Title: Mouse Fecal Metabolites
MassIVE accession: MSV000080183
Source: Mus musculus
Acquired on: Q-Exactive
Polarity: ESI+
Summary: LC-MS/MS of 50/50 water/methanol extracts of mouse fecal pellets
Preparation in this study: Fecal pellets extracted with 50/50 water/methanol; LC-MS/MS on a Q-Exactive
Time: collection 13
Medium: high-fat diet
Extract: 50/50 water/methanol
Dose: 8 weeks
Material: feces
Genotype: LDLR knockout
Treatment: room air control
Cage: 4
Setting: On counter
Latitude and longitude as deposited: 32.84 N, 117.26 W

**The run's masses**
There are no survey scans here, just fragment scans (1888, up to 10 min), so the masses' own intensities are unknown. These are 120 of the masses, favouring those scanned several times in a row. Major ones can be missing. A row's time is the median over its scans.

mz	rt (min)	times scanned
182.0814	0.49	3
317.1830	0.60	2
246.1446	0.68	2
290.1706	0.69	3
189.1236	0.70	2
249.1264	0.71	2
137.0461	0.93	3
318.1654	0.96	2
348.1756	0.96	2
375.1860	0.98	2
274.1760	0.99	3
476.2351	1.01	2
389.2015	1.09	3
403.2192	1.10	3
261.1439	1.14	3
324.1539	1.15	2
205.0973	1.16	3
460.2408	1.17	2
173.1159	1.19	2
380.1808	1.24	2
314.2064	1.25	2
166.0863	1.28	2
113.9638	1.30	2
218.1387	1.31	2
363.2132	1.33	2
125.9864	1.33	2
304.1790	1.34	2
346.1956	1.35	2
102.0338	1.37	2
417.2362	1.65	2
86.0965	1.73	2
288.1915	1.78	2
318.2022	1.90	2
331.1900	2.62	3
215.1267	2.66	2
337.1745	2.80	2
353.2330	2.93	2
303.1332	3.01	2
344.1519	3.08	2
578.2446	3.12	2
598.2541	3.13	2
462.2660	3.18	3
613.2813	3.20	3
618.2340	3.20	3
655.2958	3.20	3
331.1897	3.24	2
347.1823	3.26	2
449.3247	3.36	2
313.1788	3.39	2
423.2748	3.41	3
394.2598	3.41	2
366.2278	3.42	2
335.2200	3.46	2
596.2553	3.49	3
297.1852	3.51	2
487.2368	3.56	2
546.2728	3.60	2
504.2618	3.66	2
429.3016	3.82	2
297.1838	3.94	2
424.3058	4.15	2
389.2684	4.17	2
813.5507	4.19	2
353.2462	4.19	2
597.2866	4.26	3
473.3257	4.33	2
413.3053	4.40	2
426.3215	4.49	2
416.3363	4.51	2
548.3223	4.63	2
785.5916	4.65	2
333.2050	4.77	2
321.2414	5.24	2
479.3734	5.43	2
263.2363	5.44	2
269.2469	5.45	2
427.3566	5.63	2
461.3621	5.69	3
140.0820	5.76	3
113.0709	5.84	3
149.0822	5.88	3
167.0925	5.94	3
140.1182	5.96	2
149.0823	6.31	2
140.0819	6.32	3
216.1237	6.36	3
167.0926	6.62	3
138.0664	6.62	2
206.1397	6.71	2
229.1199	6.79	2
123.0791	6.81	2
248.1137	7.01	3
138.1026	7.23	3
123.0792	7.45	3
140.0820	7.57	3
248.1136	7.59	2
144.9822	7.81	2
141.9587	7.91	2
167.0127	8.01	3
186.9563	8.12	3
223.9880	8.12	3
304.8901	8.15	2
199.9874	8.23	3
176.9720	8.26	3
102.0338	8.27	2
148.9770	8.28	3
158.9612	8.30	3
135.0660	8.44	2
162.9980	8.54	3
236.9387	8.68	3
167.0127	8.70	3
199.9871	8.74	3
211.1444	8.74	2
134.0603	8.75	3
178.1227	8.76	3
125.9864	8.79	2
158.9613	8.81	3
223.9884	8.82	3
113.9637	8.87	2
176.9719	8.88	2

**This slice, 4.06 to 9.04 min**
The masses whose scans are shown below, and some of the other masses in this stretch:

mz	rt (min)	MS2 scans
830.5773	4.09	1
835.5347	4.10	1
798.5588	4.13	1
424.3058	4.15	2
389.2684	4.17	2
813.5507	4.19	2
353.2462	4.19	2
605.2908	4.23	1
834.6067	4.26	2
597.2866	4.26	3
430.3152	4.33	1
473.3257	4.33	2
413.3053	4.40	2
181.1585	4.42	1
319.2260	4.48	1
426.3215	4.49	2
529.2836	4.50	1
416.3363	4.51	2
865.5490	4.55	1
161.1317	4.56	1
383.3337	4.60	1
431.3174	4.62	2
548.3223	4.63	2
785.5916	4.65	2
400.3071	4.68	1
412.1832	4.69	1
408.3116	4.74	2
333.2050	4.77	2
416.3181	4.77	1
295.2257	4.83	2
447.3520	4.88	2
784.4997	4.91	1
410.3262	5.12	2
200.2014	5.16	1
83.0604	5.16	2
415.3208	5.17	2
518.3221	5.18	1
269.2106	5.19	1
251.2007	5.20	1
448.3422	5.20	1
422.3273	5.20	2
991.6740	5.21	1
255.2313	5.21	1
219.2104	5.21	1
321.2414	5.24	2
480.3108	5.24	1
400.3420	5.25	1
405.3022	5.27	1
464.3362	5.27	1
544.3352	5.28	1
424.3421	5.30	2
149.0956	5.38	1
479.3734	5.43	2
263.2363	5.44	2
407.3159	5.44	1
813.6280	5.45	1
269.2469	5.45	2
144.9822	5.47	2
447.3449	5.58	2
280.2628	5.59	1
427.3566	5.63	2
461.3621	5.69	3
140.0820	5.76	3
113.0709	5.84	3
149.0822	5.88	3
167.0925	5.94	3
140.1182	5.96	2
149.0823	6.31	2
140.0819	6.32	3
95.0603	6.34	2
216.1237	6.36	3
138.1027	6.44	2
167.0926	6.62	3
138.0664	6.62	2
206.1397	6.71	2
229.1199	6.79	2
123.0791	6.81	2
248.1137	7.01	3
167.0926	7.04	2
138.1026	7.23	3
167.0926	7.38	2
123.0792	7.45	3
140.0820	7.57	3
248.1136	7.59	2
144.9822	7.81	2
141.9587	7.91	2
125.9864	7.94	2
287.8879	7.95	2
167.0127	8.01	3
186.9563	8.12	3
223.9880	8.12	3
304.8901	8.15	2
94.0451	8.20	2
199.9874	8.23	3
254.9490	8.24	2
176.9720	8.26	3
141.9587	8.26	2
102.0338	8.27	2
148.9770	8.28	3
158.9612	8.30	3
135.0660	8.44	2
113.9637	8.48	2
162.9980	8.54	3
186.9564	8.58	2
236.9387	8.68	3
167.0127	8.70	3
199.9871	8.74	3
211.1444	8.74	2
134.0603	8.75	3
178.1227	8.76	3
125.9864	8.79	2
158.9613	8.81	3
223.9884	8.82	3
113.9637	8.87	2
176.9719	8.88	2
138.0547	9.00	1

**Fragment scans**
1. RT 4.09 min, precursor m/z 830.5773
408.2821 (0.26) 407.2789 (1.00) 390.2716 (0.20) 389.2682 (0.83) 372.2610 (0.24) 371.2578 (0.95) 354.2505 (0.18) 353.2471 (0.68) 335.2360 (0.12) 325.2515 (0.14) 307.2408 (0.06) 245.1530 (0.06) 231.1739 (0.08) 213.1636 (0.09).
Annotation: [2M+NH4]+ of C24H38O5; probably 3-Dehydrocholic acid, CC(CCC(=O)O)C1CCC2C3C(O)CC4CC(=O)CCC4(C)C3CC(O)C12C or a near isomer. Confidence 0.77. Likely class: Steroids and steroid derivatives. This ion alone may not settle the call.
Peaks:
  213.1636 C16H21+
  231.1739 C16H23O+
  245.1530 C16H21O2+
  307.2408 C23H31+
  325.2515 C23H33O+
  335.2360 C24H31O+
  353.2471 C24H33O2+
  371.2578 C24H35O3+
  389.2682 C24H37O4+
  407.2789 C24H39O5+

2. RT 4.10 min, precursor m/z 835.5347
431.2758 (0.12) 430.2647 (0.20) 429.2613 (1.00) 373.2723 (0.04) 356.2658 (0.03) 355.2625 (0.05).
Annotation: Comes out with scan 1, and together they fit one molecule, C24H38O5, as [2M+NH4]+ there and [2M+Na]+ here. The ion is then C48H76NaO10+.

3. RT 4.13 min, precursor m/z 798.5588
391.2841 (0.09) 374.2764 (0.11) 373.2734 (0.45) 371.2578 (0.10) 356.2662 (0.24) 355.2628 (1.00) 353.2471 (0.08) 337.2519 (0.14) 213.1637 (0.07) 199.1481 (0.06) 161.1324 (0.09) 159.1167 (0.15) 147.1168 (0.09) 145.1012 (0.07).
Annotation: Fragments with one fitting formula: 161.1324 C12H17+, 159.1167 C12H15+, 147.1168 C11H15+, 145.1012 C11H13+.

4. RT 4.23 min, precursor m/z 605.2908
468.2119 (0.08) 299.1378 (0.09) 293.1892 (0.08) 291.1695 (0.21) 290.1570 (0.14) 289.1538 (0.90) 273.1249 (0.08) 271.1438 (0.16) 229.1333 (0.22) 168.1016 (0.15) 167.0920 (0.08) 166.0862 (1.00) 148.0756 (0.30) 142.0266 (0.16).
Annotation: Ion C33H41N4O7+, likely [M+H]+ of C33H40N4O7; structure open. Confidence 0.72. Likely class: Tetrapyrroles and derivatives.
Peaks:
  148.0756 C9H10NO+
  166.0862 C9H12NO2+
  168.1016 C9H14NO2+
  229.1333 C14H17N2O+
  271.1438 C16H19N2O2+
  273.1249 C15H17N2O3+
  289.1538 C16H21N2O3+
  291.1695 C16H23N2O3+
  293.1892 C21H25O+
  299.1378 C17H19N2O3+
  468.2119 C25H30N3O6+ (loss of C8H11NO)

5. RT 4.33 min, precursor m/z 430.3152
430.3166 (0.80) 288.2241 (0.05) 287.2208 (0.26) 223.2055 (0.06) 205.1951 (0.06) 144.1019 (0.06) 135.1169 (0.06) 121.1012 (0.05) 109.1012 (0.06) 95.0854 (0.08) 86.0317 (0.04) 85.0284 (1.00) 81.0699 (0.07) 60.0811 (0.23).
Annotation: Fragments are those of a acylcarnitine. Mass fits CAR 16:1;O2, C23H43NO6, as [M+H]+.
Peaks:
  60.0811 C3H10N+
  81.0699 C6H9+
  85.0284 C4H5O2+
  95.0854 C7H11+
  109.1012 C8H13+
  121.1012 C9H13+
  135.1169 C10H15+
  144.1019 C7H14NO2+
  205.1951 C15H25+
  223.2055 C15H27O+
  287.2208 C16H31O4+ (loss of C7H13NO2)
  430.3166 precursor

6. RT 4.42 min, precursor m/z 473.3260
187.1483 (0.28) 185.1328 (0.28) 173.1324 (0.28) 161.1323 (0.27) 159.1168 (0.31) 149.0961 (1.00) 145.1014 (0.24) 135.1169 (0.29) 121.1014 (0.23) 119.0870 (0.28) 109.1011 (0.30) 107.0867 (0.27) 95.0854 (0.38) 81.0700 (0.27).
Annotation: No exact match. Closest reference: Asiatic Acid, CC1CCC2(C(=O)O)CCC3(C)C(=CCC4C5(C)CC(O)C(O)C(C)(CO)C5CCC43C)C2C1C ([M+H-H2O]+ 471.3469), shifted by +1.9793 (+O -CH2). 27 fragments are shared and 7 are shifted. That gives C29H45O5+. The scaffold is a hypothesis.
Peaks:
  81.0700 C6H9+
  95.0854 C7H11+
  107.0867 C8H11+
  109.1011 C8H13+
  121.1014 C9H13+
  135.1169 C10H15+
  145.1014 C11H13+
  149.0961 C10H13O+
  159.1168 C12H15+
  161.1323 C12H17+
  173.1324 C13H17+
  187.1483 C14H19+

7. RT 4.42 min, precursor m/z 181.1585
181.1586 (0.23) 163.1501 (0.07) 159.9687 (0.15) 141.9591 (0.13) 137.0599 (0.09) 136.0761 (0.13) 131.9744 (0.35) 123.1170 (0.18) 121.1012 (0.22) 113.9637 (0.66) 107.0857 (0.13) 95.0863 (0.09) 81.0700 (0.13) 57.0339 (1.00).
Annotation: The ion is C12H21O+. Confidence 1.00.
Peaks:
  57.0339 C3H5O+ (loss of C9H16)
  81.0700 C6H9+ (loss of C6H12O)
  95.0863 C7H11+ (loss of C5H10O)
  107.0857 C8H11+ (loss of C4H10O)
  121.1012 C9H13+ (loss of C3H8O)
  123.1170 C9H15+ (loss of C3H6O)
  181.1586 precursor

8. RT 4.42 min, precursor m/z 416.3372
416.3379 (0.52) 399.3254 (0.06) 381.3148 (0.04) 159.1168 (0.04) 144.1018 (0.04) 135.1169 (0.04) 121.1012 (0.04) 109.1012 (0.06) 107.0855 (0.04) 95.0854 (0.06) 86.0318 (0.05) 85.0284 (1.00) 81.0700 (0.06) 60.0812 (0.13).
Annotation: CAR 16:0;O, C23H45NO5, [M+H]+; acylcarnitine by its class-specific fragments. The places of the oxygens and of any double bond are not determined.
Peaks:
  60.0812 C3H10N+
  81.0700 C6H9+
  85.0284 C4H5O2+
  95.0854 C7H11+
  107.0855 C8H11+
  109.1012 C8H13+
  121.1012 C9H13+
  159.1168 C12H15+
  416.3379 precursor

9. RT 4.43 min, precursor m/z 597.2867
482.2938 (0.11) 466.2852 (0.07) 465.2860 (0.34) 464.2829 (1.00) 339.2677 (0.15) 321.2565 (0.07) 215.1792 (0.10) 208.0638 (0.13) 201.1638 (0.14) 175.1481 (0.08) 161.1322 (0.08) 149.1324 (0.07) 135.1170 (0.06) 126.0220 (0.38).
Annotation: Taurochenodeoxycholic acid 3-sulfate, CC(CCC(=O)NCCS(=O)(=O)O)C1CCC2C3C(O)CC4CC(OS(=O)(=O)O)CCC4(C)C3CCC12C or a close isomer (C26H45NO9S2, [M+NH4]+). Confidence 0.91. Likely class: Steroids and steroid derivatives.
Structure candidates for C26H45NO9S2 [M+NH4]+, most likely first:
  Taurochenodeoxycholic acid 3-sulfate, CC(CCC(=O)NCCS(=O)(=O)O)C1CCC2C3C(O)CC4CC(OS(=O)(=O)O)CCC4(C)C3CCC12C 38%
  Taurochenodeoxycholic acid 7-sulfate, CC(CCC(=O)NCCS(=O)(=O)O)C1CCC2C3C(OS(=O)(=O)O)CC4CC(O)CCC4(C)C3CCC12C 12%
  taurodeoxycholic acid 3-sulfate, CC(CCC(=O)NCCS(=O)(=O)O)C1CCC2C3CCC4CC(OS(=O)(=O)O)CCC4(C)C3CC(O)C12C 9%
  none of these 41%
Peaks:
  126.0220 C2H8NO3S+
  135.1170 C10H15+
  149.1324 C11H17+
  161.1322 C12H17+
  175.1481 C13H19+
  201.1638 C15H21+
  208.0638 C7H14NO4S+
  215.1792 C16H23+
  339.2677 C24H35O+
  482.2938 C23H48NO5S2+ (loss of C3HNO4)

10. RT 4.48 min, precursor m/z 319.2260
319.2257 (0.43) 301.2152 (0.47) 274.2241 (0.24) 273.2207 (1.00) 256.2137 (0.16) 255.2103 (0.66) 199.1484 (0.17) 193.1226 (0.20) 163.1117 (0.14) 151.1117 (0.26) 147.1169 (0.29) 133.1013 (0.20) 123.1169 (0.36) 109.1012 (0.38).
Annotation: The ion is C20H31O3+. Confidence 1.00. Likely class: Prenol lipids.
Peaks:
  109.1012 C8H13+
  123.1169 C9H15+ (loss of C11H16O3)
  133.1013 C10H13+ (loss of C10H18O3)
  147.1169 C11H15+ (loss of C9H16O3)
  151.1117 C10H15O+ (loss of C10H16O2)
  163.1117 C11H15O+ (loss of C9H16O2)
  193.1226 C12H17O2+ (loss of C8H14O)
  199.1484 C15H19+ (loss of C5H12O3)
  255.2103 C19H27+ (loss of CH2O2 + H2O)
  273.2207 C19H29O+ (loss of CH2O2)
  301.2152 C20H29O2+ (loss of H2O)
  319.2257 precursor

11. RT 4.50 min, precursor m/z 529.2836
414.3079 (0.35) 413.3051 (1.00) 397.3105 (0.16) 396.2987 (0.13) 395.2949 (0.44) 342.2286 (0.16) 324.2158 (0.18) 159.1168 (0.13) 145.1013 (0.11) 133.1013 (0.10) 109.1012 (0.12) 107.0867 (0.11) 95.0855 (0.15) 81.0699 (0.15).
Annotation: The ion is C27H45O8S+. Confidence 0.96. Likely class: Steroids and steroid derivatives.
Peaks:
  81.0699 C6H9+
  95.0855 C7H11+
  107.0867 C8H11+
  109.1012 C8H13+
  133.1013 C10H13+
  145.1013 C11H13+
  159.1168 C12H15+
  395.2949 C24H43O2S+ (loss of C3H2O6)
  397.3105 C24H45O2S+ (loss of C3O6)
  413.3051 C24H45O3S+ (loss of C3O5)

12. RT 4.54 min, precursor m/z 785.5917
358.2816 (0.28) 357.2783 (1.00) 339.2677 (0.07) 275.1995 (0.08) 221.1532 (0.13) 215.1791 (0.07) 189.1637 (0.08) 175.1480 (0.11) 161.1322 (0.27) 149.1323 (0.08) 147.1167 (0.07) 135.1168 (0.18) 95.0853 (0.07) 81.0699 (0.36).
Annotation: The ion is C48H81O8+. Confidence 1.00. Likely class: Steroids and steroid derivatives.
Peaks:
  81.0699 C6H9+
  95.0853 C7H11+
  135.1168 C10H15+
  147.1167 C11H15+
  149.1323 C11H17+
  161.1322 C12H17+
  175.1480 C13H19+
  189.1637 C14H21+
  215.1791 C16H23+
  221.1532 C14H21O2+
  275.1995 C18H27O2+
  339.2677 C24H35O+
  357.2783 C24H37O2+

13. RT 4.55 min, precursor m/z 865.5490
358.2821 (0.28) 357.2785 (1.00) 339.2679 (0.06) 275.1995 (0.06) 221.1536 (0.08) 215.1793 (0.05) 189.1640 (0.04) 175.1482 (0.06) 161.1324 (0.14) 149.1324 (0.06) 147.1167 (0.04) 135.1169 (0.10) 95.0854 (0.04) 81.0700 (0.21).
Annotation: Fragments with one fitting formula: 161.1324 C12H17+, 149.1324 C11H17+, 135.1169 C10H15+, 81.0700 C6H9+.

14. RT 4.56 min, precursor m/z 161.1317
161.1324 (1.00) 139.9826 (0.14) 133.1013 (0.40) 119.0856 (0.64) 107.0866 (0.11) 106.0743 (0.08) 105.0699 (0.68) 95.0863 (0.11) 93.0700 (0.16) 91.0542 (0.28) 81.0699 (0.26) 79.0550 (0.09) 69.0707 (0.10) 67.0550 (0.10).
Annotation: The ion is C12H17+. Confidence 0.99.
Peaks:
  67.0550 C5H7+ (loss of C7H10)
  69.0707 C5H9+ (loss of C7H8)
  79.0550 C6H7+ (loss of C6H10)
  81.0699 C6H9+ (loss of C6H8)
  91.0542 C7H7+ (loss of C5H10)
  93.0700 C7H9+ (loss of C5H8)
  95.0863 C7H11+ (loss of C5H6)
  105.0699 C8H9+ (loss of C4H8)
  107.0866 C8H11+ (loss of C4H6)
  119.0856 C9H11+ (loss of C3H6)
  133.1013 C10H13+ (loss of C2H4)
  161.1324 precursor

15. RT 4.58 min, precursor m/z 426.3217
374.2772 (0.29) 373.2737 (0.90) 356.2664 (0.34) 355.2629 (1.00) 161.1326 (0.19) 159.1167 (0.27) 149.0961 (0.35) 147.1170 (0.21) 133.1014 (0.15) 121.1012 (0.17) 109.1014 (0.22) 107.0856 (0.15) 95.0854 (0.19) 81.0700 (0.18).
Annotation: [M+NH4]+ of C24H40O5. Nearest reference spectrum cholic acid, CC(CCC(=O)O)C1CCC2C3C(O)CC4CC(O)CCC4(C)C3CC(O)C12C; the fit is partial, so an isomer is as likely. Belongs to Lipids and lipid-like molecules / Steroids and steroid derivatives.
Peaks:
  81.0700 C6H9+
  95.0854 C7H11+
  107.0856 C8H11+
  121.1012 C9H13+
  133.1014 C10H13+
  147.1170 C11H15+
  159.1167 C12H15+
  161.1326 C12H17+
  355.2629 C24H35O2+
  373.2737 C24H37O3+ (loss of 2 H2O + NH3)

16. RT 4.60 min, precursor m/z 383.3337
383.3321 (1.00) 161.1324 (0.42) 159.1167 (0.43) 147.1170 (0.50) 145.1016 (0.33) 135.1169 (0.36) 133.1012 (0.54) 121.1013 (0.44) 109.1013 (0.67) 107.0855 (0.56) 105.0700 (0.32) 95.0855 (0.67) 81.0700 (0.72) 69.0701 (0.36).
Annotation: The ion is C27H43O+. Confidence 1.00.
Peaks:
  69.0701 C5H9+
  81.0700 C6H9+
  95.0855 C7H11+
  105.0700 C8H9+
  107.0855 C8H11+
  109.1013 C8H13+
  121.1013 C9H13+
  133.1012 C10H13+
  135.1169 C10H15+
  145.1016 C11H13+
  147.1170 C11H15+
  159.1167 C12H15+
  161.1324 C12H17+
  383.3321 precursor

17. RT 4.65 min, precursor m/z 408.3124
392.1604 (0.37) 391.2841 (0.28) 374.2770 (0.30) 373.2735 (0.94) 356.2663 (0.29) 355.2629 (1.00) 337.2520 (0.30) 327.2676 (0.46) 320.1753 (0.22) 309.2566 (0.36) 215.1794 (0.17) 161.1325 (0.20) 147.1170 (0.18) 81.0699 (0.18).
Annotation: Formula C24H38O4, ion [M+NH4]+. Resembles 12-Ketolithocholic acid (CC(CCC(=O)O)C1CCC2C3CCC4CC(O)CCC4(C)C3CC(=O)C12C) but not peak for peak; possibly an isomer. Belongs to Lipids and lipid-like molecules / Steroids and steroid derivatives.
Peaks:
  81.0699 C6H9+
  147.1170 C11H15+
  161.1325 C12H17+
  215.1794 C16H23+ (loss of C8H19NO4)
  309.2566 C23H33+
  337.2520 C24H33O+
  355.2629 C24H35O2+ (loss of 2 H2O + NH3)
  373.2735 C24H37O3+ (loss of H2O + NH3)
  391.2841 C24H39O4+ (loss of NH3)

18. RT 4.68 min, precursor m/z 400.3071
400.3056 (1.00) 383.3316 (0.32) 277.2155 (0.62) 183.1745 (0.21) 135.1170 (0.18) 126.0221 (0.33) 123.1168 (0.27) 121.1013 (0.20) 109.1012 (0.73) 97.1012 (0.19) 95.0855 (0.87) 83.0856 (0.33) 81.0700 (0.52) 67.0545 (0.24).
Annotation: Tentative composition C22H42NO5+. Confidence 0.78.
Peaks:
  67.0545 C5H7+
  81.0700 C6H9+
  83.0856 C6H11+
  95.0855 C7H11+
  97.1012 C7H13+
  109.1012 C8H13+
  121.1013 C9H13+
  123.1168 C9H15+
  135.1170 C10H15+
  183.1745 C12H23O+
  400.3056 precursor

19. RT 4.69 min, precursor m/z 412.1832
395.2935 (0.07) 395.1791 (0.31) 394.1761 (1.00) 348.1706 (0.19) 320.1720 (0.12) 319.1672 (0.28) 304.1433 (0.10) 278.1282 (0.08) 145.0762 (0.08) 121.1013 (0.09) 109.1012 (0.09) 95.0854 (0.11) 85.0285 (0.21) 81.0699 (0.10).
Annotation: Ion C22H26N3O5+, likely [M+H]+ of C22H25N3O5; structure open. Confidence 0.72.
Peaks:
  81.0699 C6H9+
  85.0285 C4H5O2+
  95.0854 C7H11+
  109.1012 C8H13+
  121.1013 C9H13+
  145.0762 C9H9N2+
  278.1282 C17H16N3O+ (loss of C5H10O4)
  304.1433 C19H18N3O+ (loss of C3H8O4)
  319.1672 C17H23N2O4+ (loss of C5H3NO)
  348.1706 C21H22N3O2+ (loss of CH2O2 + H2O)
  394.1761 C22H24N3O4+ (loss of H2O)

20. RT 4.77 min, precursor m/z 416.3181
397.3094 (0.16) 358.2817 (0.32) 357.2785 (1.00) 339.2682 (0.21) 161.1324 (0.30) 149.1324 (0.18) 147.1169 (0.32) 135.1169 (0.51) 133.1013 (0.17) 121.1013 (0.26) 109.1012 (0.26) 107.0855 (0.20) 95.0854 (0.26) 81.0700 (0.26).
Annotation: The ion is C26H42NO3+. Confidence 0.96. Likely class: Steroids and steroid derivatives.
Peaks:
  81.0700 C6H9+
  95.0854 C7H11+
  107.0855 C8H11+
  109.1012 C8H13+
  121.1013 C9H13+
  133.1013 C10H13+
  135.1169 C10H15+
  147.1169 C11H15+
  149.1324 C11H17+
  161.1324 C12H17+
  339.2682 C24H35O+ (loss of C2H7NO2)
  357.2785 C24H37O2+ (loss of C2H5NO)

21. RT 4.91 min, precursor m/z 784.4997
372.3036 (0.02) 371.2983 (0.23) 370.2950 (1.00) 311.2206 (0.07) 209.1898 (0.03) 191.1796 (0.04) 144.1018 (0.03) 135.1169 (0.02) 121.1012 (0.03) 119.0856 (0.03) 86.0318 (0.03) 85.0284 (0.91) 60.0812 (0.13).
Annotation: Fragments with one fitting formula: 85.0284 C4H5O2+, 60.0812 C3H10N+. Commonly read as 85.0284 (the acylcarnitine marker), though other structures fit.

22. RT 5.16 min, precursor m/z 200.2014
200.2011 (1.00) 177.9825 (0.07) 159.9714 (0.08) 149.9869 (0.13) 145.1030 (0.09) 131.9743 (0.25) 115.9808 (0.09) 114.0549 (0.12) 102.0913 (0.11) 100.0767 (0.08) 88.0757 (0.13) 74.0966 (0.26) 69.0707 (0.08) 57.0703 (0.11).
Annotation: Ion C12H26NO+, likely [M+H]+ of C12H25NO; structure open. Confidence 0.97.
Peaks:
  57.0703 C4H9+ (loss of C8H17NO)
  69.0707 C5H9+ (loss of C7H17NO)
  74.0966 C4H12N+ (loss of C8H14O)
  88.0757 C4H10NO+ (loss of C8H16)
  100.0767 C5H10NO+ (loss of C7H16)
  102.0913 C5H12NO+ (loss of C7H14)
  200.2011 precursor

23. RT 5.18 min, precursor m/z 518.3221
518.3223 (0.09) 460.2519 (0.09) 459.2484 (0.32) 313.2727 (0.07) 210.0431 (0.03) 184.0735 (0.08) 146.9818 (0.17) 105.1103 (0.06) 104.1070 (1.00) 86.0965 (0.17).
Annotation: [M+Na]+ of LPC 16:0, C24H50NO7P; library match, given at the level the spectrum supports. (lysophosphatidylcholine).
Peaks:
  86.0965 C5H12N+
  104.1070 C5H14NO+
  146.9818 C2H5NaO4P+
  313.2727 C19H37O3+
  459.2484 C21H41NaO7P+ (loss of C3H9N)
  518.3223 precursor

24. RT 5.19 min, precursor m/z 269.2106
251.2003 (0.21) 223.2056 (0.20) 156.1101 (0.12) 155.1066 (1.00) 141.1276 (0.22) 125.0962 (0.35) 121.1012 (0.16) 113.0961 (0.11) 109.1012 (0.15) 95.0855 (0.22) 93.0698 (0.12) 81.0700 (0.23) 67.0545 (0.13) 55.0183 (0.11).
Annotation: Tentatively the lipid FA 16:2;O (C16H28O3, [M+H]+). Confidence 0.55.
Peaks:
  55.0183 C3H3O+
  67.0545 C5H7+
  81.0700 C6H9+ (loss of C10H20O3)
  93.0698 C7H9+ (loss of C9H20O3)
  95.0855 C7H11+ (loss of C9H18O3)
  109.1012 C8H13+ (loss of C8H16O3)
  113.0961 C7H13O+ (loss of C9H16O2)
  121.1012 C9H13+ (loss of C7H16O3)
  125.0962 C8H13O+ (loss of C8H16O2)
  141.1276 C9H17O+ (loss of C7H12O2)
  155.1066 C9H15O2+ (loss of C7H14O)
  223.2056 C15H27O+ (loss of CH2O2)
  251.2003 C16H27O2+ (loss of H2O)

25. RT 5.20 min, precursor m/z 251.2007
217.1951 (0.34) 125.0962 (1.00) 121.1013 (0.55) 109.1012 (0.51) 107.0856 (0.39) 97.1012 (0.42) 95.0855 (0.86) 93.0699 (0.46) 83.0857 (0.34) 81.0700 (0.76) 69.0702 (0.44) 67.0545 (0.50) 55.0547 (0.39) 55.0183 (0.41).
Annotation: Comes out with scan 24, and the two masses fit one molecule, C16H28O3, as [M+H]+ there and [M+H-H2O]+ here. So this ion is probably C16H27O2+.
Peaks:
  55.0183 C3H3O+ (loss of C13H24O)
  55.0547 C4H7+ (loss of C12H20O2)
  67.0545 C5H7+ (loss of C11H20O2)
  69.0702 C5H9+ (loss of C11H18O2)
  81.0700 C6H9+ (loss of C10H18O2)
  83.0857 C6H11+ (loss of C10H16O2)
  93.0699 C7H9+ (loss of C9H18O2)
  95.0855 C7H11+ (loss of C9H16O2)
  97.1012 C7H13+ (loss of C9H14O2)
  107.0856 C8H11+ (loss of C8H16O2)
  109.1012 C8H13+ (loss of C8H14O2)
  121.1013 C9H13+ (loss of C7H14O2)
  125.0962 C8H13O+ (loss of C8H14O)

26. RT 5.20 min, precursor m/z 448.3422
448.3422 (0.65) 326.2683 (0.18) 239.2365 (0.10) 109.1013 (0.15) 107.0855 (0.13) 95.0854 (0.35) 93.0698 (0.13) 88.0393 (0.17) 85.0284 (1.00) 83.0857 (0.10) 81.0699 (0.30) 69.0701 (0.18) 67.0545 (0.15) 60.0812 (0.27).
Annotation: The ion is C27H46NO4+. Confidence 1.00. Likely class: Fatty Acyls.
Peaks:
  60.0812 C3H10N+
  67.0545 C5H7+
  69.0701 C5H9+
  81.0699 C6H9+
  83.0857 C6H11+
  85.0284 C4H5O2+
  88.0393 C3H6NO2+
  93.0698 C7H9+
  95.0854 C7H11+
  107.0855 C8H11+
  109.1013 C8H13+
  239.2365 C16H31O+
  326.2683 C19H36NO3+ (loss of C8H10O)
  448.3422 precursor

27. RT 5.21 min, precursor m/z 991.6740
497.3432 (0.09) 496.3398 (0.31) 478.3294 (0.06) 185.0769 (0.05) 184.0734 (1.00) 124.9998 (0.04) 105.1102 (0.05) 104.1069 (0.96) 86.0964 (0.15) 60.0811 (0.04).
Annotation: Elutes with scan 23, and the two masses fit one molecule, C24H50NO7P, as [M+Na]+ there and [2M+H]+ here. The ion is then C48H101N2O14P2+.
Peaks:
  60.0811 C3H10N+
  86.0964 C5H12N+
  104.1069 C5H14NO+
  124.9998 C2H6O4P+
  184.0734 C5H15NO4P+

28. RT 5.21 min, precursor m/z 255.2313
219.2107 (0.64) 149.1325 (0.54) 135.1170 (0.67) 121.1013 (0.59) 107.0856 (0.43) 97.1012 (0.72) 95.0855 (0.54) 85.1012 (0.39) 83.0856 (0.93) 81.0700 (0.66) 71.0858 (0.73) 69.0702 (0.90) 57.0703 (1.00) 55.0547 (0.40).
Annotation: The ion is C16H31O2+. Confidence 1.00. Likely class: Fatty Acyls.
Peaks:
  55.0547 C4H7+
  57.0703 C4H9+ (loss of C12H22O2)
  69.0702 C5H9+ (loss of C11H22O2)
  71.0858 C5H11+ (loss of C11H20O2)
  81.0700 C6H9+ (loss of C10H22O2)
  83.0856 C6H11+ (loss of C10H20O2)
  85.1012 C6H13+ (loss of C10H18O2)
  95.0855 C7H11+ (loss of C9H20O2)
  97.1012 C7H13+ (loss of C9H18O2)
  107.0856 C8H11+
  121.1013 C9H13+
  135.1170 C10H15+
  219.2107 C16H27+ (loss of 2 H2O)

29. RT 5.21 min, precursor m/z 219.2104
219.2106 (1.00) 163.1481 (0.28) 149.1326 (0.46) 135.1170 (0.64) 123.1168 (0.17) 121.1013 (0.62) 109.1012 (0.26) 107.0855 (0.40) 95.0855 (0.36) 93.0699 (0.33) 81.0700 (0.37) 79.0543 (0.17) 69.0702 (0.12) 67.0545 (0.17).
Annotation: The ion is C16H27+. Confidence 1.00.
Peaks:
  67.0545 C5H7+ (loss of C11H20)
  69.0702 C5H9+ (loss of C11H18)
  79.0543 C6H7+ (loss of C10H20)
  81.0700 C6H9+ (loss of C10H18)
  93.0699 C7H9+ (loss of C9H18)
  95.0855 C7H11+ (loss of C9H16)
  107.0855 C8H11+ (loss of C8H16)
  109.1012 C8H13+ (loss of C8H14)
  121.1013 C9H13+ (loss of C7H14)
  123.1168 C9H15+ (loss of C7H12)
  135.1170 C10H15+ (loss of C6H12)
  149.1326 C11H17+ (loss of C5H10)
  163.1481 C12H19+ (loss of C4H8)
  219.2106 precursor

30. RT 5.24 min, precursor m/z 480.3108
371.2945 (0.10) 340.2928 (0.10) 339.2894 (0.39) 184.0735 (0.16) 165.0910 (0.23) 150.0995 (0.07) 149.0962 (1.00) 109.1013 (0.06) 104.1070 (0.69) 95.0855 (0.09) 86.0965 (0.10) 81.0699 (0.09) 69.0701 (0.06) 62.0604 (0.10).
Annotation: The ion is C23H47NO7P+. Confidence 1.00. Likely class: Glycerophospholipids.
Peaks:
  62.0604 C2H8NO+
  69.0701 C5H9+
  81.0699 C6H9+
  86.0965 C5H12N+
  95.0855 C7H11+
  104.1070 C5H14NO+
  109.1013 C8H13+
  149.0962 C10H13O+
  165.0910 C10H13O2+
  184.0735 C5H15NO4P+
  339.2894 C21H39O3+ (loss of C2H8NO4P)

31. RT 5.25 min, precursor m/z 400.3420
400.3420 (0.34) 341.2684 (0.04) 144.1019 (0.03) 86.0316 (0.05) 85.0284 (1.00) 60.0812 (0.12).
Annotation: The ion is C23H46NO4+. Confidence 1.00. Likely class: Fatty Acyls.
Peaks:
  60.0812 C3H10N+
  85.0284 C4H5O2+
  341.2684 C20H37O4+ (loss of C3H9N)
  400.3420 precursor

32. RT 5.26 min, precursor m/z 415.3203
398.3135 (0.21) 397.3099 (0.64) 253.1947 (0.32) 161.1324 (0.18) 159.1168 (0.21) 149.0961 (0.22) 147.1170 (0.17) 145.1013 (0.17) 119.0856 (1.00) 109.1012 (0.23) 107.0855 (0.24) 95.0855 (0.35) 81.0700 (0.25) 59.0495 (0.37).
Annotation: The ion is C27H43O3+. Confidence 1.00. Likely class: Steroids and steroid derivatives.
Peaks:
  59.0495 C3H7O+
  81.0700 C6H9+
  95.0855 C7H11+
  107.0855 C8H11+
  109.1012 C8H13+
  119.0856 C9H11+
  145.1013 C11H13+
  147.1170 C11H15+
  149.0961 C10H13O+
  159.1168 C12H15+
  161.1324 C12H17+
  253.1947 C19H25+ (loss of C8H18O3)
  397.3099 C27H41O2+ (loss of H2O)

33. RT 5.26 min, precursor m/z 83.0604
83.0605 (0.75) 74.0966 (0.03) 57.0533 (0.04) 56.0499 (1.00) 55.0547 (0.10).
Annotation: The ion is C4H7N2+. Possibly formed in the source. Confidence 1.00.
Peaks:
  56.0499 C3H6N+ (loss of HCN)
  83.0605 precursor

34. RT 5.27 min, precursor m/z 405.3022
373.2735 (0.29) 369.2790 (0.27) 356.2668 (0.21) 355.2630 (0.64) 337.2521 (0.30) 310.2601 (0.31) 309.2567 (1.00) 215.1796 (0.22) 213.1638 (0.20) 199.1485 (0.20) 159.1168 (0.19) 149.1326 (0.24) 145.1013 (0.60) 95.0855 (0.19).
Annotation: C25H40O4, seen as [M+H]+. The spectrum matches methyl (3alpha)-3-hydroxy-12-oxocholan-24-oate, COC(=O)CCC(C)C1CCC2C3CCC4CC(O)CCC4(C)C3CC(=O)C12C (MSI level 2). (Steroids and steroid derivatives).
Peaks:
  95.0855 C7H11+
  145.1013 C11H13+
  149.1326 C11H17+
  159.1168 C12H15+
  199.1485 C15H19+
  213.1638 C16H21+ (loss of C9H20O4)
  215.1796 C16H23+ (loss of C9H18O4)
  309.2567 C23H33+
  337.2521 C24H33O+
  355.2630 C24H35O2+
  369.2790 C25H37O2+ (loss of 2 H2O)
  373.2735 C24H37O3+ (loss of CH4O)

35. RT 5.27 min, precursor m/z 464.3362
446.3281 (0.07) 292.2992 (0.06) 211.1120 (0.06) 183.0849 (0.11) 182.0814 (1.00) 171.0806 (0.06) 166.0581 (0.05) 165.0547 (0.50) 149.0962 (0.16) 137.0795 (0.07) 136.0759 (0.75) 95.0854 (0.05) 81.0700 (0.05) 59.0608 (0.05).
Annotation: Ion C27H46NO5+, likely [M+H]+ of C27H45NO5; structure open. Confidence 0.98. Likely class: Carboxylic acids and derivatives.
Peaks:
  81.0700 C6H9+
  95.0854 C7H11+
  136.0759 C8H10NO+
  149.0962 C10H13O+
  165.0547 C9H9O3+
  171.0806 C12H11O+
  182.0814 C9H12NO3+
  211.1120 C15H15O+
  292.2992 C20H38N+ (loss of C7H8O5)
  446.3281 C27H44NO4+ (loss of H2O)

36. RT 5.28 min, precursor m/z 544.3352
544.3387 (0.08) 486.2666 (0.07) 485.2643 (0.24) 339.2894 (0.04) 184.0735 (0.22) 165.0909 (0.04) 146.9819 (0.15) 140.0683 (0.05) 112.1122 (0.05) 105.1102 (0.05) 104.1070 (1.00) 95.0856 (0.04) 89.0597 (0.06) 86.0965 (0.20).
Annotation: Tentative: LPC 18:1 (C26H52NO7P, [M+Na]+). Belongs to lysophosphatidylcholine.
Peaks:
  86.0965 C5H12N+
  95.0856 C7H11+
  104.1070 C5H14NO+
  146.9819 C2H5NaO4P+
  485.2643 C23H43NaO7P+ (loss of C3H9N)
  544.3387 precursor

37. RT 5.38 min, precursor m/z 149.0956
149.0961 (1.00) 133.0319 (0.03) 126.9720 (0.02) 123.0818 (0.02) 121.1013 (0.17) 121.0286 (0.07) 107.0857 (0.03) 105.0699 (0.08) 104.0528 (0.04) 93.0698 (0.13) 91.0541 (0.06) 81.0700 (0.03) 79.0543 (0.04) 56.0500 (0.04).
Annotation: The ion is C10H13O+. Confidence 1.00.
Structure candidates for C10H12O [M+H]+, most likely first:
  Mesitaldehyde, Cc1cc(C)c(C=O)c(C)c1 9%
  Cuminaldehyde, CC(C)c1ccc(C=O)cc1 3%
  2,4,5-trimethylbenzaldehyde, Cc1cc(C)c(C=O)cc1C 3%
  none of these 85%
Peaks:
  79.0543 C6H7+ (loss of C4H6O)
  81.0700 C6H9+ (loss of C4H4O)
  91.0541 C7H7+ (loss of C3H6O)
  93.0698 C7H9+ (loss of C3H4O)
  105.0699 C8H9+ (loss of C2H4O)
  107.0857 C8H11+ (loss of C2H2O)
  121.1013 C9H13+ (loss of CO)
  149.0961 precursor

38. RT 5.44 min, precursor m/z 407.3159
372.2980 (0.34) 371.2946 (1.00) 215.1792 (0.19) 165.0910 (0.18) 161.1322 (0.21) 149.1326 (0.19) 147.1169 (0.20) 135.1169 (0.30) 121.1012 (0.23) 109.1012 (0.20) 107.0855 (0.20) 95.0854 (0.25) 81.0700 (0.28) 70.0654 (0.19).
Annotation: Methyl Deoxycholate, C25H42O4, [M+H]+, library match (level 2). SMILES C(=O)(CCC(C)C1CCC2C3CCC4CC(O)CCC4(C)C3CC(O)C12C)OC. Compound class: Lipids and lipid-like molecules > Steroids and steroid derivatives.
Peaks:
  81.0700 C6H9+
  95.0854 C7H11+
  107.0855 C8H11+
  109.1012 C8H13+
  121.1012 C9H13+
  135.1169 C10H15+
  147.1169 C11H15+
  149.1326 C11H17+
  161.1322 C12H17+
  215.1792 C16H23+ (loss of C9H20O4)
  371.2946 C25H39O2+ (loss of 2 H2O)

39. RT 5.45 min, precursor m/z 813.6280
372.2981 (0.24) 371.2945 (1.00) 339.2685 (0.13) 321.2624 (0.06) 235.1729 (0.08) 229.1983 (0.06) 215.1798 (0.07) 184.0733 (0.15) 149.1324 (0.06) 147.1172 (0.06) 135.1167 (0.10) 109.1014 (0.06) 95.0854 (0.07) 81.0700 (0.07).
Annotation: Elutes with scan 38, and together they fit one molecule, C25H42O4, as [M+H]+ there and [2M+H]+ here. That would make the ion C50H85O8+.
Structure candidates for C25H42O4 [2M+H]+, most likely first:
  COC(=O)CCC(C)C1CCC2C3CC(O)C4CC(O)CCC4(C)C3CCC12C 21%
  COC(=O)CCC(C)C1CCC2C3C(O)CC4CC(O)CCC4(C)C3CCC12C 14%
  Methyl Deoxycholate, COC(=O)CCC(C)C1CCC2C3CCC4CC(O)CCC4(C)C3CC(O)C12C 4%
  COC(=O)CCC(C)C1CCC2C3CCC4CC(O)CCC4(C)C3C(O)CC12C 4%
  COC(=O)CCC(C)C1CCC2C3CCC4(O)CC(O)CCC4(C)C3CCC12C 3%
  none of these 54%
Peaks:
  81.0700 C6H9+
  95.0854 C7H11+
  109.1014 C8H13+
  135.1167 C10H15+
  147.1172 C11H15+
  149.1324 C11H17+
  215.1798 C16H23+
  321.2624 C17H37O5+
  339.2685 C24H35O+
  371.2945 C25H39O2+

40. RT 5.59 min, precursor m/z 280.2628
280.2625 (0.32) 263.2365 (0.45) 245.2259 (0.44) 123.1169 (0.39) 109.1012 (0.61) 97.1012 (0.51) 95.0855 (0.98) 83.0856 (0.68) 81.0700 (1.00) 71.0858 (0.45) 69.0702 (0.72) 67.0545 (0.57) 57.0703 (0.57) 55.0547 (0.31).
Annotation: The ion is C18H34NO+. Confidence 1.00. Likely class: Fatty Acyls.
Peaks:
  55.0547 C4H7+
  57.0703 C4H9+
  67.0545 C5H7+
  69.0702 C5H9+
  71.0858 C5H11+
  81.0700 C6H9+ (loss of C12H25NO)
  83.0856 C6H11+ (loss of C12H23NO)
  95.0855 C7H11+ (loss of C11H23NO)
  97.1012 C7H13+ (loss of C11H21NO)
  109.1012 C8H13+ (loss of C10H21NO)
  123.1169 C9H15+ (loss of C9H19NO)
  245.2259 C18H29+ (loss of H2O + NH3)
  263.2365 C18H31O+ (loss of NH3)
  280.2625 precursor

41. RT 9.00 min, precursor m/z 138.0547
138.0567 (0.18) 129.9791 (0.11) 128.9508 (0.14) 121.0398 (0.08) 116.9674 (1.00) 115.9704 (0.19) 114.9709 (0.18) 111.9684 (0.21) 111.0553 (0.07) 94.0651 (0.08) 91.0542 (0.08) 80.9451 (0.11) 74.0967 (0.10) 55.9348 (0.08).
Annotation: Tentative composition C7H8NO2+. The call may need more than this one scan. Some main peaks are unassigned, so the spectrum may be mixed.

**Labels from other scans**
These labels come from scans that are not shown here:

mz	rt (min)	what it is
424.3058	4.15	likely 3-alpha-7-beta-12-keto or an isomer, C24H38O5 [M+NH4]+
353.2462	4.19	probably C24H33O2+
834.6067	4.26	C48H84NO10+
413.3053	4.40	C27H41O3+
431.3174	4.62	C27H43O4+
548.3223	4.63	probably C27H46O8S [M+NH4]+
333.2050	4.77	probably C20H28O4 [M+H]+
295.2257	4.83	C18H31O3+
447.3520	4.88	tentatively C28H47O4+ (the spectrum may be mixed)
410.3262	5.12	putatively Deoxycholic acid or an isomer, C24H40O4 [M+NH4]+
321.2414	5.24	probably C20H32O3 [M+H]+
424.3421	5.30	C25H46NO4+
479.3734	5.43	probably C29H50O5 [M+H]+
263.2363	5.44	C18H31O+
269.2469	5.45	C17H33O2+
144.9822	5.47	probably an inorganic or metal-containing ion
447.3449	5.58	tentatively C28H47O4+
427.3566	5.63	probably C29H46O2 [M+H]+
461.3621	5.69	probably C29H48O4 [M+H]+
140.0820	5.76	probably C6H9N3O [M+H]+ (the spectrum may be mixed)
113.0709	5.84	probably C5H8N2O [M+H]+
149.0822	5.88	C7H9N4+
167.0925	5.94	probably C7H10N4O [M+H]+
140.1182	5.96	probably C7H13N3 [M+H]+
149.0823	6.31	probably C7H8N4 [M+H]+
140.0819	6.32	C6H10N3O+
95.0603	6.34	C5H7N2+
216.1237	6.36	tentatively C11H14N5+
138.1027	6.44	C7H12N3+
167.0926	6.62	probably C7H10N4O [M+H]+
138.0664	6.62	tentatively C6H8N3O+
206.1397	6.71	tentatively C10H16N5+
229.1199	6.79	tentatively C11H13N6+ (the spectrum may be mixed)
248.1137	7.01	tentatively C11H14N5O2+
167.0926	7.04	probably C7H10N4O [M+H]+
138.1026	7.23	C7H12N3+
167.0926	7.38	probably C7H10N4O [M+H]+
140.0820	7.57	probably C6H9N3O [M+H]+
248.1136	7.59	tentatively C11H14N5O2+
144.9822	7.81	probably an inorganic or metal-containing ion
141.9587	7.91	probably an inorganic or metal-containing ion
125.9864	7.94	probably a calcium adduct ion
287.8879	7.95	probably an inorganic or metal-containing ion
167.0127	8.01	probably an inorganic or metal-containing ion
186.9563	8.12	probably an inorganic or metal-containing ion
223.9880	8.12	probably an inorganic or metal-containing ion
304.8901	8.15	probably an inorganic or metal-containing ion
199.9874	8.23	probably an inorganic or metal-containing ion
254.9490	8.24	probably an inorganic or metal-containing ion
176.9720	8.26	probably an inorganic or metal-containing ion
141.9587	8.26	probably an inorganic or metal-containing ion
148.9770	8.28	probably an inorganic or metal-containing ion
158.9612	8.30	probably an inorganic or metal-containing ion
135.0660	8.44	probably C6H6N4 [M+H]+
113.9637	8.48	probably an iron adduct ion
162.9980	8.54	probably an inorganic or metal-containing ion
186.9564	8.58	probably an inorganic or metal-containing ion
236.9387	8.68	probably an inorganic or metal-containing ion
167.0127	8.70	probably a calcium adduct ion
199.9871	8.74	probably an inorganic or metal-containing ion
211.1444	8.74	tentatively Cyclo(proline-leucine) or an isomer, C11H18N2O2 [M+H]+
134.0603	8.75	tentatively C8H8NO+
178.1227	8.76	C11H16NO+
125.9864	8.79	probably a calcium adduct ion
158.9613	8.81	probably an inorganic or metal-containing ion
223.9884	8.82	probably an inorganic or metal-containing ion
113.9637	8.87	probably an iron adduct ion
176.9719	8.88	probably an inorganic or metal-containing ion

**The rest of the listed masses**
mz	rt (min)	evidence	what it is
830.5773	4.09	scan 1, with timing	likely 3-Dehydrocholic acid or an isomer, C24H38O5 [2M+NH4]+, though it may just be [2M+NH4]+ of the molecule that gives 424.3058 (likely 3-alpha-7-beta-12-keto or an isomer)
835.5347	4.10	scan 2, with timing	probably [2M+Na]+ of the molecule that gives 424.3058 (likely 3-alpha-7-beta-12-keto or an isomer)
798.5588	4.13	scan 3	unknown
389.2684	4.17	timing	probably [M+H-H2O]+ of the molecule that gives 424.3058 (likely 3-alpha-7-beta-12-keto or an isomer)
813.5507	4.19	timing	probably [2M+H]+ of the molecule that gives 424.3058 (likely 3-alpha-7-beta-12-keto or an isomer)
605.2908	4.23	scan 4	probably C33H40N4O7 [M+H]+
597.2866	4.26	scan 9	Taurochenodeoxycholic acid 3-sulfate or an isomer, C26H45NO9S2 [M+NH4]+
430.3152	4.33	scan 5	CAR 16:1;O2, C23H43NO6 [M+H]+
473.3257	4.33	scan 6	C29H45O5+
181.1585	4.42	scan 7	C12H21O+
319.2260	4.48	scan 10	C20H31O3+
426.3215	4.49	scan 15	tentatively cholic acid or an isomer, C24H40O5 [M+NH4]+
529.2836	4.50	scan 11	C27H45O8S+
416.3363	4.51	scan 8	CAR 16:0;O, C23H45NO5 [M+H]+
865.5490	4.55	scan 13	unknown
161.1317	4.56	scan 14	C12H17+
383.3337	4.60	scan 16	C27H43O+
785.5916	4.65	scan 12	C48H81O8+
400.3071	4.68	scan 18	tentatively C22H42NO5+
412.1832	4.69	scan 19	probably C22H25N3O5 [M+H]+
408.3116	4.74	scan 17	tentatively 12-Ketolithocholic acid or an isomer, C24H38O4 [M+NH4]+
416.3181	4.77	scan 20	C26H42NO3+
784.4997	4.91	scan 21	unknown
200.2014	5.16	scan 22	probably C12H25NO [M+H]+
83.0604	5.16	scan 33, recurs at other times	C4H7N2+ (perhaps background, or a peak's tail)
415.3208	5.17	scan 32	C27H43O3+
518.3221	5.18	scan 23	putatively LPC 16:0, C24H50NO7P [M+Na]+
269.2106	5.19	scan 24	tentatively FA 16:2;O, C16H28O3 [M+H]+
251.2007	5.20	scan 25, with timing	probably [M+H-H2O]+ of the molecule that gives 269.2106 (tentatively FA 16:2;O)
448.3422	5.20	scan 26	C27H46NO4+
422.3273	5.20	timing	probably [M+NH4]+ of the molecule that gives 405.3022 (C25H40O4)
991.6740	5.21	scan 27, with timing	probably [2M+H]+ of the molecule that gives 518.3221 (putatively LPC 16:0)
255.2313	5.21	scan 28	C16H31O2+
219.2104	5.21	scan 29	C16H27+
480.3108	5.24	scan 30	C23H47NO7P+
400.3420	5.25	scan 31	C23H46NO4+
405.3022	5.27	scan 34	putatively methyl (3alpha)-3-hydroxy-12-oxocholan-24-oate, C25H40O4 [M+H]+
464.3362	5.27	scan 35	probably C27H45NO5 [M+H]+
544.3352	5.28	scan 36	tentatively LPC 18:1 or an isomer, C26H52NO7P [M+Na]+
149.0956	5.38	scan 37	C10H13O+
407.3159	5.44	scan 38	putatively Methyl Deoxycholate, C25H42O4 [M+H]+
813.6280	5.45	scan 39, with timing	probably [2M+H]+ of the molecule that gives 407.3159 (putatively Methyl Deoxycholate)
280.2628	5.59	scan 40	C18H34NO+
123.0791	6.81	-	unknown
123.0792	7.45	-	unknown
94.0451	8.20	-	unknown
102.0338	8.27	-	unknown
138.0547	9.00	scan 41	tentatively C7H8NO2+ (the spectrum may be mixed)

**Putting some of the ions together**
- At 4.15 min, 4 masses probably come from one molecule, likely 3-alpha-7-beta-12-keto or an isomer (C24H38O5): 424.3058 [M+NH4]+, 389.2684 [M+H-H2O]+, 813.5507 [2M+H]+ and 835.5347 [2M+Na]+.
- At 5.18 min, 2 masses probably come from one molecule, putatively LPC 16:0 (C24H50NO7P): 518.3221 [M+Na]+ and 991.6740 [2M+H]+.
- At 5.19 min, 2 masses probably come from one molecule, tentatively FA 16:2;O (C16H28O3): 269.2106 [M+H]+ and 251.2007 [M+H-H2O]+.
- At 5.27 min, 2 masses probably come from one molecule, putatively methyl (3alpha)-3-hydroxy-12-oxocholan-24-oate (C25H40O4): 405.3022 [M+H]+ and 422.3273 [M+NH4]+.
- At 5.44 min, 2 masses probably come from one molecule, putatively Methyl Deoxycholate (C25H42O4): 407.3159 [M+H]+ and 813.6280 [2M+H]+.